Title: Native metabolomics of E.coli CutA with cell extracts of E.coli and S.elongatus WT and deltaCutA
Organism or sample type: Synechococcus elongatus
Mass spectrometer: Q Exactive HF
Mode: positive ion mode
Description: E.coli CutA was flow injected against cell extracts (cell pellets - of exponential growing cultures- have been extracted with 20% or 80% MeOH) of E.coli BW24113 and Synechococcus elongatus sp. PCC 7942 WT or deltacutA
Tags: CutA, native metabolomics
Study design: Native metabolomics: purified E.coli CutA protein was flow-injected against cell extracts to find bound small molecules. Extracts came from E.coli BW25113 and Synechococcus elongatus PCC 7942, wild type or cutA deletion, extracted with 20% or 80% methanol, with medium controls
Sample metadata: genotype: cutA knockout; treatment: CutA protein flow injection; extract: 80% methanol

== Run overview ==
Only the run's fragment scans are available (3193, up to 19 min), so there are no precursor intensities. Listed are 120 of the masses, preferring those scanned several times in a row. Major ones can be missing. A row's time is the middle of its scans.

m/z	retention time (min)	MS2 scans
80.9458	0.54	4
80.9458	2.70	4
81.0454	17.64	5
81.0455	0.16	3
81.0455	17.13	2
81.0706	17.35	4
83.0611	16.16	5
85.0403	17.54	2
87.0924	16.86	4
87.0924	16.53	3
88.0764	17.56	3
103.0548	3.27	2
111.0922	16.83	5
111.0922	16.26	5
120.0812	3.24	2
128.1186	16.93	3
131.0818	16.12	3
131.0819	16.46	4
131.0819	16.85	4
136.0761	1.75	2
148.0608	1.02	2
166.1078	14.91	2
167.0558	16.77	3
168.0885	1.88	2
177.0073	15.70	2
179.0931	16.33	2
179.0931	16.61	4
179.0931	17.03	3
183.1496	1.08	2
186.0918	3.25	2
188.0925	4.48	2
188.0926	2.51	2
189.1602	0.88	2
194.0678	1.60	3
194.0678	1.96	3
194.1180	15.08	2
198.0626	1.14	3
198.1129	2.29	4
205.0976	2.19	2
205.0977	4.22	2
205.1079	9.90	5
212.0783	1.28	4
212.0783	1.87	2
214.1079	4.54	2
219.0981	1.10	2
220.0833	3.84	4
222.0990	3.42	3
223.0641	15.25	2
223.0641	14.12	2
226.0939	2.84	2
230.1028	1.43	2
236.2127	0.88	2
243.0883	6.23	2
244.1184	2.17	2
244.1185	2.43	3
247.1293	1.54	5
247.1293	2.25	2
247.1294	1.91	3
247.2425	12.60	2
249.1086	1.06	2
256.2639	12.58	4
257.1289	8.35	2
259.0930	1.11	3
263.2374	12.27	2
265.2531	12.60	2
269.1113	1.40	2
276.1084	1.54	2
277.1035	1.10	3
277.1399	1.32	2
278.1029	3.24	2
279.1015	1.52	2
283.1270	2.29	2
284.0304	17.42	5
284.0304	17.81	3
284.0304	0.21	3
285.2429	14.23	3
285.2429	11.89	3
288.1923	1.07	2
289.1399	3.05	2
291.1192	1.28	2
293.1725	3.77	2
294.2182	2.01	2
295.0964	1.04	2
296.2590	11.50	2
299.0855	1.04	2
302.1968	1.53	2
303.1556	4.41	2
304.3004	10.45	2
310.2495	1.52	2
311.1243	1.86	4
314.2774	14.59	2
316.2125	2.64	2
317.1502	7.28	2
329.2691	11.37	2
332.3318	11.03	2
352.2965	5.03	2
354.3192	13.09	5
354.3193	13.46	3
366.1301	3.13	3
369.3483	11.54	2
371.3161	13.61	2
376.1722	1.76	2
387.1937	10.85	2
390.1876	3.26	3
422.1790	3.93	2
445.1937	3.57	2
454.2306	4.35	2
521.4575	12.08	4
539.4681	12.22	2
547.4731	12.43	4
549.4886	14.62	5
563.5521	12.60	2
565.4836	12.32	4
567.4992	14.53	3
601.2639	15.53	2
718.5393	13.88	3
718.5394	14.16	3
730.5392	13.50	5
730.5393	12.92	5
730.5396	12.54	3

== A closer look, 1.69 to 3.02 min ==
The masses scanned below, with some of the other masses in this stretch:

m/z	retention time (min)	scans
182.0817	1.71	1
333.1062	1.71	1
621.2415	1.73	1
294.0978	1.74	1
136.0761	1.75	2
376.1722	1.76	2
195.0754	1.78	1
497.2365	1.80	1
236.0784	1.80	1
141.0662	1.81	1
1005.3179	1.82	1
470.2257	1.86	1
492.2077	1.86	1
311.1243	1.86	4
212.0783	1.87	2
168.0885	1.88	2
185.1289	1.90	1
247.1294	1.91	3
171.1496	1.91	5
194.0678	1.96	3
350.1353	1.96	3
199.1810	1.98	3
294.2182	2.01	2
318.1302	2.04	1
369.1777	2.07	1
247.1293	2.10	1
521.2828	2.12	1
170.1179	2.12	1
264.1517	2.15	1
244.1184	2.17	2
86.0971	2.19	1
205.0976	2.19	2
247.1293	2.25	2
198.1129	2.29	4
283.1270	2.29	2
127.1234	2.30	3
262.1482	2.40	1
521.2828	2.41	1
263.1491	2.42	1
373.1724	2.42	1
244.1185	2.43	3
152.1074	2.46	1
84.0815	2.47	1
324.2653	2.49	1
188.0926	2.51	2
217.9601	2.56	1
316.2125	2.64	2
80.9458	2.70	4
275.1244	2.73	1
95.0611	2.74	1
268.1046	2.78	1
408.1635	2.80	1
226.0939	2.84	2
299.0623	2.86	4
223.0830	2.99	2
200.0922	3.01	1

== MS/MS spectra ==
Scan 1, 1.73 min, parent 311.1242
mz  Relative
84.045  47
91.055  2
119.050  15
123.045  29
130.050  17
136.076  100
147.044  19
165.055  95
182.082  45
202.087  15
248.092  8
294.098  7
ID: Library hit: Glutamyltyrosine; C14H18N2O6; [M+H]+; NC(CCC(=O)NC(Cc1ccc(O)cc1)C(=O)O)C(=O)O. Regioisomers cannot be ruled out by MS2.
Annotated peaks:
- 84.045: C4H6NO+
- 91.055: C7H7+ benzyl/tropylium
- 119.050: C8H7O+
- 123.045: C7H7O2+
- 130.050: C5H8NO3+ (piece *C(=O)CCC(N)C(=O)O)
- 136.076: C8H10NO+ tyrosine immonium
- 147.044: C9H7O2+
- 165.055: C9H9O3+ (piece *C(Cc1ccc(O)cc1)C(=O)O)
- 182.082: C9H12NO3+ (piece *NC(Cc1ccc(O)cc1)C(=O)O)
- 202.087: C12H12NO2+
- 248.092: C13H14NO4+ loss of CH5NO2
- 294.098: C14H16NO6+ loss of NH3

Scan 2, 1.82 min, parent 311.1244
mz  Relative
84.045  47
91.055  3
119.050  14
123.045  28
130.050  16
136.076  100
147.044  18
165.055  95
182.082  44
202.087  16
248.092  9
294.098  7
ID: Putatively Glutamyltyrosine (C14H18N2O6, [M+H]+): NC(CCC(=O)NC(Cc1ccc(O)cc1)C(=O)O)C(=O)O Stereochemistry is not determined.
Annotated peaks:
- 84.045: C4H6NO+
- 91.055: C7H7+ benzyl/tropylium
- 119.050: C8H7O+
- 123.045: C7H7O2+
- 130.050: C5H8NO3+ (piece *C(=O)CCC(N)C(=O)O)
- 136.076: C8H10NO+ tyrosine immonium
- 147.044: C9H7O2+
- 165.055: C9H9O3+ (piece *C(Cc1ccc(O)cc1)C(=O)O)
- 182.082: C9H12NO3+ (piece *NC(Cc1ccc(O)cc1)C(=O)O)
- 202.087: C12H12NO2+
- 248.092: C13H14NO4+ loss of CH5NO2
- 294.098: C14H16NO6+ loss of NH3

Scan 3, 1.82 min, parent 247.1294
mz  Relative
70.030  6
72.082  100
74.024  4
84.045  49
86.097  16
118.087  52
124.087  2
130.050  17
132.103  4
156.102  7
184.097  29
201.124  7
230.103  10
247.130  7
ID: Ion formula C10H19N2O5+; adduct and structure open. Likely class: Carboxylic acids and derivatives.
Annotated peaks:
- 70.030: C3H4NO+
- 72.082: C4H10N+
- 84.045: C4H6NO+
- 86.097: C5H12N+
- 118.087: C5H12NO2+
- 130.050: C5H8NO3+
- 132.103: C6H14NO2+
- 156.102: C8H14NO2+ loss of C2H5NO3
- 184.097: C9H14NO3+ loss of CH5NO2
- 201.124: C9H17N2O3+ loss of CH2O2
- 230.103: C10H16NO5+ loss of NH3
- 247.130: C10H19N2O5+ (precursor)

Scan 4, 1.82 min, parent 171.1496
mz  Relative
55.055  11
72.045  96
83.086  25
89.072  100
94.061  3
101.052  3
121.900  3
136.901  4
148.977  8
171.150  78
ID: Ion C9H19N2O+, likely [M+H]+ of C9H18N2O; structure open.
Chance of each structure for C9H18N2O [M+H]+:
- 3-Cyclohexyl-1,1-dimethylurea, CN(C)C(=O)NC1CCCCC1 28%
- not listed 72%
Annotated peaks:
- 55.055: C4H7+
- 72.045: C3H6NO+ loss of C6H13N
- 83.086: C6H11+ loss of C3H8N2O
- 89.072: C3H9N2O+ loss of C6H10
- 171.150: C9H19N2O+ (precursor)

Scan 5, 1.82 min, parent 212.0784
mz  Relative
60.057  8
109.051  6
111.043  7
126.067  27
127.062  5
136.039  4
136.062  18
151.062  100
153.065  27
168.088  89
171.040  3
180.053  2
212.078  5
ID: Ion C7H10N5O3+, likely [M+H]+ of C7H9N5O3; structure open.
Annotated peaks:
- 109.051: C4H5N4+
- 126.067: C5H8N3O+ loss of C2H2N2O2
- 127.062: C4H7N4O+ loss of C3H3NO2
- 136.062: C5H6N5+ loss of C2H4O3
- 151.062: C6H7N4O+ loss of CH3NO2
- 168.088: C6H10N5O+ loss of CO2
- 212.078: C7H10N5O3+ (precursor)

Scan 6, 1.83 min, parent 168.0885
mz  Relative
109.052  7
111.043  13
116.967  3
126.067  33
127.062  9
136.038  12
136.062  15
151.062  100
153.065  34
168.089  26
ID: Ion formula C6H10N5O+; adduct and structure open.
Annotated peaks:
- 109.052: C4H5N4+ loss of C2H5NO
- 111.043: C4H5N3O+•
- 126.067: C5H8N3O+ loss of CH2N2
- 127.062: C4H7N4O+ loss of C2H3N
- 136.038: C5H4N4O+•
- 136.062: C5H6N5+ loss of CH4O
- 151.062: C6H7N4O+ loss of NH3
- 153.065: C5H7N5O+•
- 168.089: C6H10N5O+ (precursor)

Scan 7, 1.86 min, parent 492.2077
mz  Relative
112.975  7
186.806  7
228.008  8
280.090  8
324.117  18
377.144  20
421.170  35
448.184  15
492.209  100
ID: Tentative composition C20H31N5NaO8+. Another ion of the same compound would help confirm this.

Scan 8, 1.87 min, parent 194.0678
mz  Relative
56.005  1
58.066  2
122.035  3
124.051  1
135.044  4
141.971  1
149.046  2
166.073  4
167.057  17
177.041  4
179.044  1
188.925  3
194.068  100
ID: Ion C7H8N5O2+, likely [M+H]+ of C7H7N5O2; structure open.
Chance of each structure for C7H7N5O2 [M+H]+:
- 6-(hydroxymethyl)-2-imino-1H-pteridin-4-ol, N=c1nc(O)c2nc(CO)cnc2[nH]1 43%
- 2-amino-3-methyl-5H-pteridine-4,6-dione, Cn1c(N)nc2ncc(=O)[nH]c2c1=O 8%
- 2-amino-7-methyl-3,5-dihydropteridine-4,6-dione, Cc1nc2[nH]c(=N)nc(O)c2[nH]c1=O 5%
- 2-amino-3-methyl-8H-pteridine-4,7-dione, Cn1c(N)nc2[nH]c(=O)cnc2c1=O 3%
- not listed 41%
Annotated peaks:
- 122.035: C5H4N3O+ loss of C2H4N2O
- 124.051: C5H6N3O+ loss of C2H2N2O
- 135.044: C6H5N3O+•
- 149.046: C6H5N4O+ loss of CH3NO
- 166.073: C6H8N5O+ loss of CO
- 167.057: C6H7N4O2+ loss of HCN
- 177.041: C7H5N4O2+ loss of NH3
- 194.068: C7H8N5O2+ (precursor)

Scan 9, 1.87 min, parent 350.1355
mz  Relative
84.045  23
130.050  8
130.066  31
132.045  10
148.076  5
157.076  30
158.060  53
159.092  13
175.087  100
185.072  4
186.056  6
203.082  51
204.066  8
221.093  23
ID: Ion C16H20N3O6+, likely [M+H]+ of C16H19N3O6; structure open.
Chance of each structure for C16H19N3O6 [M+H]+:
- NC(CCC(=O)NC(CC1C(=O)Nc2ccccc21)C(=O)O)C(=O)O (in silico) 14%
- not listed 86%
Annotated peaks:
- 84.045: C4H6NO+
- 130.050: C5H8NO3+
- 130.066: C9H8N+
- 132.045: C8H6NO+
- 148.076: C9H10NO+
- 157.076: C10H9N2+
- 158.060: C10H8NO+
- 159.092: C10H11N2+
- 175.087: C10H11N2O+
- 186.056: C11H8NO2+
- 203.082: C11H11N2O2+
- 204.066: C11H10NO3+
- 221.093: C11H13N2O3+

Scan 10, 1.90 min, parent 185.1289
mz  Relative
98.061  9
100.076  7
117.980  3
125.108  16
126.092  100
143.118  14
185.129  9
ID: Ion formula C9H17N2O2+; adduct and structure open.
Annotated peaks:
- 98.061: C5H8NO+ loss of C4H9NO
- 100.076: C5H10NO+ loss of C4H7NO
- 125.108: C7H13N2+ loss of C2H4O2
- 126.092: C7H12NO+ loss of C2H5NO
- 143.118: C7H15N2O+ loss of C2H2O
- 185.129: C9H17N2O2+ (precursor)

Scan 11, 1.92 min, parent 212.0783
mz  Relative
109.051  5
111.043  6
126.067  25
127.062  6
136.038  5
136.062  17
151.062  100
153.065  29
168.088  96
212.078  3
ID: Ion C7H10N5O3+, likely [M+H]+ of C7H9N5O3; structure open.
Annotated peaks:
- 109.051: C4H5N4+
- 126.067: C5H8N3O+ loss of C2H2N2O2
- 127.062: C4H7N4O+ loss of C3H3NO2
- 136.062: C5H6N5+ loss of C2H4O3
- 151.062: C6H7N4O+ loss of CH3NO2
- 168.088: C6H10N5O+ loss of CO2
- 212.078: C7H10N5O3+ (precursor)

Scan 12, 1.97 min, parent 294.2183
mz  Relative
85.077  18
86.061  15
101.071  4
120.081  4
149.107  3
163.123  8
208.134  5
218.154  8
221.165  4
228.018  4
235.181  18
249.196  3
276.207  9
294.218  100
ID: Tentative composition C16H28N3O2+.
Annotated peaks:
- 85.077: C4H9N2+
- 86.061: C4H8NO+
- 101.071: C4H9N2O+
- 120.081: C8H10N+
- 163.123: C10H15N2+
- 208.134: C12H18NO2+ loss of C4H10N2
- 218.154: C14H20NO+ loss of C2H8N2O
- 221.165: C13H21N2O+ loss of C3H7NO
- 235.181: C14H23N2O+ loss of C2H5NO
- 294.218: C16H28N3O2+ (precursor)

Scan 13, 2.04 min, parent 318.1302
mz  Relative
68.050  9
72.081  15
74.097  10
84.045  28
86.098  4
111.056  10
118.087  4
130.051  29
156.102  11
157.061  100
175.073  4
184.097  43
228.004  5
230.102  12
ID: Tentative composition C12H20N3O7+.
Annotated peaks:
- 68.050: C4H6N+
- 72.081: C4H10N+
- 74.097: C4H12N+
- 84.045: C4H6NO+
- 86.098: C5H12N+
- 111.056: C5H7N2O+
- 118.087: C5H12NO2+
- 130.051: C5H8NO3+
- 156.102: C8H14NO2+
- 157.061: C6H9N2O3+
- 184.097: C9H14NO3+

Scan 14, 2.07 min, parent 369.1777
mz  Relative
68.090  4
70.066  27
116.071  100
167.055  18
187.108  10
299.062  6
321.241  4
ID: Ion C16H25N4O6+, likely [M+H]+ of C16H24N4O6; structure open.
Chance of each structure for C16H24N4O6 [M+H]+:
- CC(NC(=O)C1CCC(=O)N1)C(=O)NC(C)C(=O)N1CCCC1C(=O)O (in silico) 20%
- not listed 80%
Annotated peaks:
- 70.066: C4H8N+
- 116.071: C5H10NO2+
- 167.055: C5H11O6+
- 187.108: C8H15N2O3+

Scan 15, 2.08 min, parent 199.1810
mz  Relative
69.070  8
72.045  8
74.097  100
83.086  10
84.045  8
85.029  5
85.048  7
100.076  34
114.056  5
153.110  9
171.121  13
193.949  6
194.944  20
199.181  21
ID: Tentative composition C11H23N2O+. The call may need more than this one scan.
Chance of each structure for C11H22N2O [M+H]+:
- 3-cyclohexyl-1,1-diethylurea, CCN(CC)C(=O)NC1CCCCC1 14%
- not listed 86%
Annotated peaks:
- 69.070: C5H9+
- 72.045: C3H6NO+
- 74.097: C4H12N+
- 83.086: C6H11+
- 84.045: C4H6NO+
- 100.076: C5H10NO+ loss of C6H13N
- 199.181: C11H23N2O+ (precursor)

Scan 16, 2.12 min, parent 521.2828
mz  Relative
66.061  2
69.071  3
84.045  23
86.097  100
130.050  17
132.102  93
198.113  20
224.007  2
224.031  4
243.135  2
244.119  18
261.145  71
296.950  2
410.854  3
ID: Ion formula C22H41N4O10+; adduct and structure open. Likely class: Carboxylic acids and derivatives.
Annotated peaks:
- 84.045: C4H6NO+
- 86.097: C5H12N+
- 130.050: C5H8NO3+
- 132.102: C6H14NO2+
- 198.113: C10H16NO3+
- 244.119: C11H18NO5+
- 261.145: C11H21N2O5+

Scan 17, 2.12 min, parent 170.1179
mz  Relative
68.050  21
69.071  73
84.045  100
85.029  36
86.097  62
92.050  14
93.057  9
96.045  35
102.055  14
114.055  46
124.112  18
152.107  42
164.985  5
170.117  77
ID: Ion formula C9H16NO2+; adduct and structure open.
Annotated peaks:
- 68.050: C4H6N+
- 69.071: C5H9+
- 84.045: C4H6NO+ loss of C5H10O
- 85.029: C4H5O2+ loss of C5H11N
- 86.097: C5H12N+ loss of C4H4O2
- 92.050: C6H6N+
- 96.045: C5H6NO+ loss of C4H10O
- 102.055: C4H8NO2+ loss of C5H8
- 114.055: C5H8NO2+ loss of C4H8
- 124.112: C8H14N+ loss of CH2O2
- 152.107: C9H14NO+ loss of H2O
- 170.117: C9H16NO2+ (precursor)

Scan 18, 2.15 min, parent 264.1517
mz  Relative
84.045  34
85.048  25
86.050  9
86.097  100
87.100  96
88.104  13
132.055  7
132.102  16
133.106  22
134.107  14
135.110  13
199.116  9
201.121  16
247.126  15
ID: Mass differences fit NH3 to 247.126, C5H7NO3 to 135.110. Small ions: 86.097 C5H12N+. Possible markers: 86.097 (leucine or isoleucine immonium).

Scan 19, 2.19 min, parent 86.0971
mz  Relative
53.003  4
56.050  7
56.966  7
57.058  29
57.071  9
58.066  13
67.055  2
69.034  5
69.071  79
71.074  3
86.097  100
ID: Mass differences fit NH3 to 69.071, C2H4 to 58.066. Small ions: 69.071 C5H9+, 58.066 C3H8N+.

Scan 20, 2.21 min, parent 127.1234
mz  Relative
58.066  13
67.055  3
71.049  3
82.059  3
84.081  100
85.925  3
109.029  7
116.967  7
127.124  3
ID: Ion formula C7H15N2+; adduct and structure open.
Annotated peaks:
- 58.066: C3H8N+ loss of C4H7N
- 84.081: C5H10N+ loss of C2H5N
- 127.124: C7H15N2+ (precursor)

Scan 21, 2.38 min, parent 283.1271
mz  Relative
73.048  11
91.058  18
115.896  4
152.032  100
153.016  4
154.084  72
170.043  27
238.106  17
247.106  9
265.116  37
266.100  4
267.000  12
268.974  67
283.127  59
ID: Tentatively gamma-Glutamylleucine, CC(C)CC(NC(=O)CCC(N)C(=O)O)C(=O)O or a related isomer (C11H20N2O5, [M+Na]+).
Chance of each structure for C11H20N2O5 [M+Na]+:
- gamma-Glutamylleucine, CC(C)CC(NC(=O)CCC(N)C(=O)O)C(=O)O 14%
- gamma-Glu-Ile, CCC(C)C(NC(=O)CCC(N)C(=O)O)C(=O)O 5%
- not listed 81%
Annotated peaks:
- 152.032: C5H7NNaO3+
- 153.016: C5H6NaO4+
- 154.084: C6H13NNaO2+
- 170.043: C5H9NNaO4+
- 238.106: C10H17NNaO4+ loss of CH3NO
- 283.127: C11H20N2NaO5+ (precursor)

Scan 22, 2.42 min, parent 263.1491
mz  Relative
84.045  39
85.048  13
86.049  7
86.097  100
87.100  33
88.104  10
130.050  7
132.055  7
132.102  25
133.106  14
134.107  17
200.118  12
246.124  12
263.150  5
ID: Mass differences fit NH3 to 246.124, C5H7NO3 to 134.107. Small ions: 132.102 C6H14NO2+, 86.097 C5H12N+, 84.045 C4H6NO+. Possible markers: 86.097 (leucine or isoleucine immonium), 84.045 (glutamate or glutamine fragment).

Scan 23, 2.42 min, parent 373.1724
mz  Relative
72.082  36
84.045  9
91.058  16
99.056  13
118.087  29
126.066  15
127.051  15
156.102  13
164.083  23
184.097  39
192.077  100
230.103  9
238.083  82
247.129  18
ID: Small ions: 127.051 C5H7N2O2+, 126.066 C5H8N3O+, 118.087 C5H12NO2+, 99.056 C4H7N2O+, 84.045 C4H6NO+, 72.082 C4H10N+.

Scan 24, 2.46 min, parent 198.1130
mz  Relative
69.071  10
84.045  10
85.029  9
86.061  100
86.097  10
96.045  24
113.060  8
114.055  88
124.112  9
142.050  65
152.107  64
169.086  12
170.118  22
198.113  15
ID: Ion formula C10H16NO3+; adduct and structure open.
Annotated peaks:
- 69.071: C5H9+
- 84.045: C4H6NO+
- 85.029: C4H5O2+
- 86.061: C4H8NO+
- 86.097: C5H12N+
- 96.045: C5H6NO+
- 113.060: C6H9O2+ loss of C4H7NO
- 114.055: C5H8NO2+ loss of C5H8O
- 124.112: C8H14N+ loss of C2H2O3
- 142.050: C6H8NO3+ loss of C4H8
- 152.107: C9H14NO+ loss of CH2O2
- 169.086: C9H13O3+ loss of CH3N
- 170.118: C9H16NO2+ loss of CO
- 198.113: C10H16NO3+ (precursor)

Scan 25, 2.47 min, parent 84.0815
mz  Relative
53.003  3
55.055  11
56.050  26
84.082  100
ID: Tentative composition C5H10N+.
Chance of each structure for C5H9N [M+H]+:
- 2-methyl-1-azabicyclo[1.1.1]pentane, CC1C2CN1C2 11%
- 1,2,3,6-Tetrahydropyridine, C1=CCNCC1 7%
- 2-Methylbutyronitrile, CCC(C)C#N 5%
- not listed 77%
Annotated peaks:
- 55.055: C4H7+ loss of CH3N
- 56.050: C3H6N+ loss of C2H4
- 84.082: C5H10N+ (precursor)

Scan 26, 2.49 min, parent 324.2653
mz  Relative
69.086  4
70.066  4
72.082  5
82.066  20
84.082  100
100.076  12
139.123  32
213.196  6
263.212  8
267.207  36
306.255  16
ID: Ion formula C18H34N3O2+; adduct and structure open.
Annotated peaks:
- 70.066: C4H8N+
- 72.082: C4H10N+
- 82.066: C5H8N+
- 84.082: C5H10N+
- 100.076: C5H10NO+
- 139.123: C8H15N2+
- 306.255: C18H32N3O+ loss of H2O

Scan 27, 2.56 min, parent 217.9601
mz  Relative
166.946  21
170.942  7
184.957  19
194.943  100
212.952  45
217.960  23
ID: Reads as inorganic or metal-containing ion.

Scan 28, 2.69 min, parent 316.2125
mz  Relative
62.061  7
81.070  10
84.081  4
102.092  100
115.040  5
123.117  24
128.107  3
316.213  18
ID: Ion C16H30NO5+, likely [M+H]+ of C16H29NO5; structure open.
Chance of each structure for C16H29NO5 [M+H]+:
- COC(=O)CCC(=O)OCCN1C(C)(C)CC(O)CC1(C)C 11%
- CC1(C)CC(OC(=O)CCCC(=O)O)CC(C)(C)N1CCO (in silico) 3%
- COC(=O)CCC(=O)OC1CC(C)(C)N(CCO)C(C)(C)C1 (in silico) 3%
- not listed 83%
Annotated peaks:
- 62.061: C2H8NO+
- 81.070: C6H9+
- 102.092: C5H12NO+
- 115.040: C5H7O3+
- 123.117: C9H15+
- 316.213: C16H30NO5+ (precursor)

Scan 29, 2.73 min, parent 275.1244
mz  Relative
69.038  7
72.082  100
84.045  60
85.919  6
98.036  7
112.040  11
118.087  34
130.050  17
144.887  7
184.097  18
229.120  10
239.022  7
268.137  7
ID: Ion C11H19N2O6+, likely [M+H]+ of C11H18N2O6; structure open.
Chance of each structure for C11H18N2O6 [M+H]+:
- CC(C)C(NC(=O)CCC(NC=O)C(=O)O)C(=O)O (in silico) 19%
- not listed 81%
Annotated peaks:
- 72.082: C4H10N+
- 84.045: C4H6NO+
- 112.040: C5H6NO2+
- 118.087: C5H12NO2+
- 130.050: C5H8NO3+
- 184.097: C9H14NO3+ loss of C2H5NO3
- 229.120: C10H17N2O4+ loss of CH2O2

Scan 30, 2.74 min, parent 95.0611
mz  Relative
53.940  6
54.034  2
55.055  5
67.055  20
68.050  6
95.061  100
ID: Mass differences fit HCN to 68.050. Small ions: 67.055 C5H7+, 54.034 C3H4N+.

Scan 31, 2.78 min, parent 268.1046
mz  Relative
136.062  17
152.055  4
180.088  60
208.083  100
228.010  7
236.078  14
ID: Ion C10H14N5O4+, likely [M+H]+ of C10H13N5O4; structure open.
Chance of each structure for C10H13N5O4 [M+H]+:
- methyl (2R,3R)-4-(6-aminopurin-9-yl)-2,3-dihydroxybutanoate, COC(=O)C(O)C(O)Cn1cnc2c(N)ncnc21 7%
- Adenosine, Nc1ncnc2c1ncn2C1OC(CO)C(O)C1O 5%
- CN1CC(C(=O)C(O)CO)=Nc2c1[nH]c(N)nc2=O (in silico) 3%
- not listed 85%
Annotated peaks:
- 180.088: C7H10N5O+ loss of C3H4O3
- 208.083: C8H10N5O2+ loss of C2H4O2
- 236.078: C9H10N5O3+ loss of CH4O

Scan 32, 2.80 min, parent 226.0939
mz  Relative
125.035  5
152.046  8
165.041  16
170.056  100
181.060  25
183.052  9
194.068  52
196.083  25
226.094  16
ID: Ion C8H12N5O3+, likely [M+H]+ of C8H11N5O3; structure open. Likely class: Imidazopyrimidines.
Annotated peaks:
- 125.035: C5H5N2O2+
- 152.046: C6H6N3O2+ loss of C2H6N2O
- 165.041: C6H5N4O2+ loss of C2H7NO
- 170.056: C6H8N3O3+ loss of C2H4N2
- 181.060: C6H7N5O2+•
- 183.052: C6H7N4O3+ loss of C2H5N
- 194.068: C7H8N5O2+ loss of CH4O
- 196.083: C7H10N5O2+ loss of CH2O
- 226.094: C8H12N5O3+ (precursor)

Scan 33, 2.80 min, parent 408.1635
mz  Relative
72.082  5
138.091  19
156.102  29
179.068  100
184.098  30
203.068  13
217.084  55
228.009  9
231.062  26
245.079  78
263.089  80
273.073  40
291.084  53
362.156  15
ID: Small ions: 156.102 C8H14NO2+, 72.082 C4H10N+.

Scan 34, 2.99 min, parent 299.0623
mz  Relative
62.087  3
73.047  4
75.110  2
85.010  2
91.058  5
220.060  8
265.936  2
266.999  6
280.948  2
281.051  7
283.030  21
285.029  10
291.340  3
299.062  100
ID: Reads as metal adduct ion.

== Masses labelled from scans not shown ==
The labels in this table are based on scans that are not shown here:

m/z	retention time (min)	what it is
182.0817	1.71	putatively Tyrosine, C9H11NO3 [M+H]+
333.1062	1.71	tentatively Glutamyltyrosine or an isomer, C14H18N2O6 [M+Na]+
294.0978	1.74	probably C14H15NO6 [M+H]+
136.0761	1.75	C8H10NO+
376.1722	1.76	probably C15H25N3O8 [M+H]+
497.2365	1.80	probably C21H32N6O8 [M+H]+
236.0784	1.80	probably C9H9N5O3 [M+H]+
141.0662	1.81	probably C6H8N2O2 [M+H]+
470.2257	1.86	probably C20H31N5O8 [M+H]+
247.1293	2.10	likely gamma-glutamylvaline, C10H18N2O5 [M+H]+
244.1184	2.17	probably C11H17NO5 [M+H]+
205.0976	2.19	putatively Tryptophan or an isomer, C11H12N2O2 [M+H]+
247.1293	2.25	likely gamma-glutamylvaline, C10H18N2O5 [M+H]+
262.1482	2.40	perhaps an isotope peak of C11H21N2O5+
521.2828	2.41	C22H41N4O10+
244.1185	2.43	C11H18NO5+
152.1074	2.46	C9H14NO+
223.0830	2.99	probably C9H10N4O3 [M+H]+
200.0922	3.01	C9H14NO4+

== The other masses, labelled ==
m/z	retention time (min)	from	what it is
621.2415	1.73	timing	probably [2M+H]+ of the molecule that gives 333.1062 (tentatively Glutamyltyrosine or an isomer)
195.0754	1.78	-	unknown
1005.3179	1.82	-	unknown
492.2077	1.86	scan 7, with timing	probably [M+Na]+ of the molecule that gives 470.2257 (C20H31N5O8)
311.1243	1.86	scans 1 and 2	putatively Glutamyltyrosine, C14H18N2O6 [M+H]+
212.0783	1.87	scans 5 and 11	probably C7H9N5O3 [M+H]+
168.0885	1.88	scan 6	C6H10N5O+
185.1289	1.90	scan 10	C9H17N2O2+
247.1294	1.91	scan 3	C10H19N2O5+
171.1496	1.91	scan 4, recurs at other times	probably C9H18N2O [M+H]+ (perhaps background, or a peak's tail)
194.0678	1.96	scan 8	probably C7H7N5O2 [M+H]+
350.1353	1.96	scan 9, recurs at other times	probably C16H19N3O6 [M+H]+ (perhaps background, or a peak's tail)
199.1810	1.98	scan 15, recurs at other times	tentatively C11H23N2O+ (perhaps background, or a peak's tail)
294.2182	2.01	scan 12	tentatively C16H28N3O2+
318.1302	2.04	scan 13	tentatively C12H20N3O7+
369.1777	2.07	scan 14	probably C16H24N4O6 [M+H]+
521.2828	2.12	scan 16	C22H41N4O10+
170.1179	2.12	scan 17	C9H16NO2+
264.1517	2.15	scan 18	unknown
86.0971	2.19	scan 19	unknown
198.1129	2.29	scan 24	C10H16NO3+
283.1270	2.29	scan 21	tentatively gamma-Glutamylleucine or an isomer, C11H20N2O5 [M+Na]+
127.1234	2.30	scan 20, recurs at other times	C7H15N2+ (perhaps background, or a peak's tail)
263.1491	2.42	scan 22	unknown
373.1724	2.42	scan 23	unknown
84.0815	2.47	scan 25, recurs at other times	tentatively C5H10N+ (perhaps background, or a peak's tail)
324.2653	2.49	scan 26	C18H34N3O2+
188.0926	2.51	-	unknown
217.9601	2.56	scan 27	probably an inorganic or metal-containing ion
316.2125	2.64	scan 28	probably C16H29NO5 [M+H]+
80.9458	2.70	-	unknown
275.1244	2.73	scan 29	probably C11H18N2O6 [M+H]+
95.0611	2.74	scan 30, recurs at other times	unknown (perhaps background, or a peak's tail)
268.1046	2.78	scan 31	probably C10H13N5O4 [M+H]+
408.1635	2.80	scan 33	unknown
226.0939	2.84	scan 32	probably C8H11N5O3 [M+H]+
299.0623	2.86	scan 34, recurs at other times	probably a metal adduct ion (perhaps background, or a peak's tail)

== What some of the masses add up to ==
- At 1.71 min, 2 masses probably come from one molecule, tentatively Glutamyltyrosine or an isomer (C14H18N2O6): 333.1062 [M+Na]+ and 621.2415 [2M+H]+.
- At 1.86 min, 2 masses probably come from one molecule, C20H31N5O8: 470.2257 [M+H]+ and 492.2077 [M+Na]+.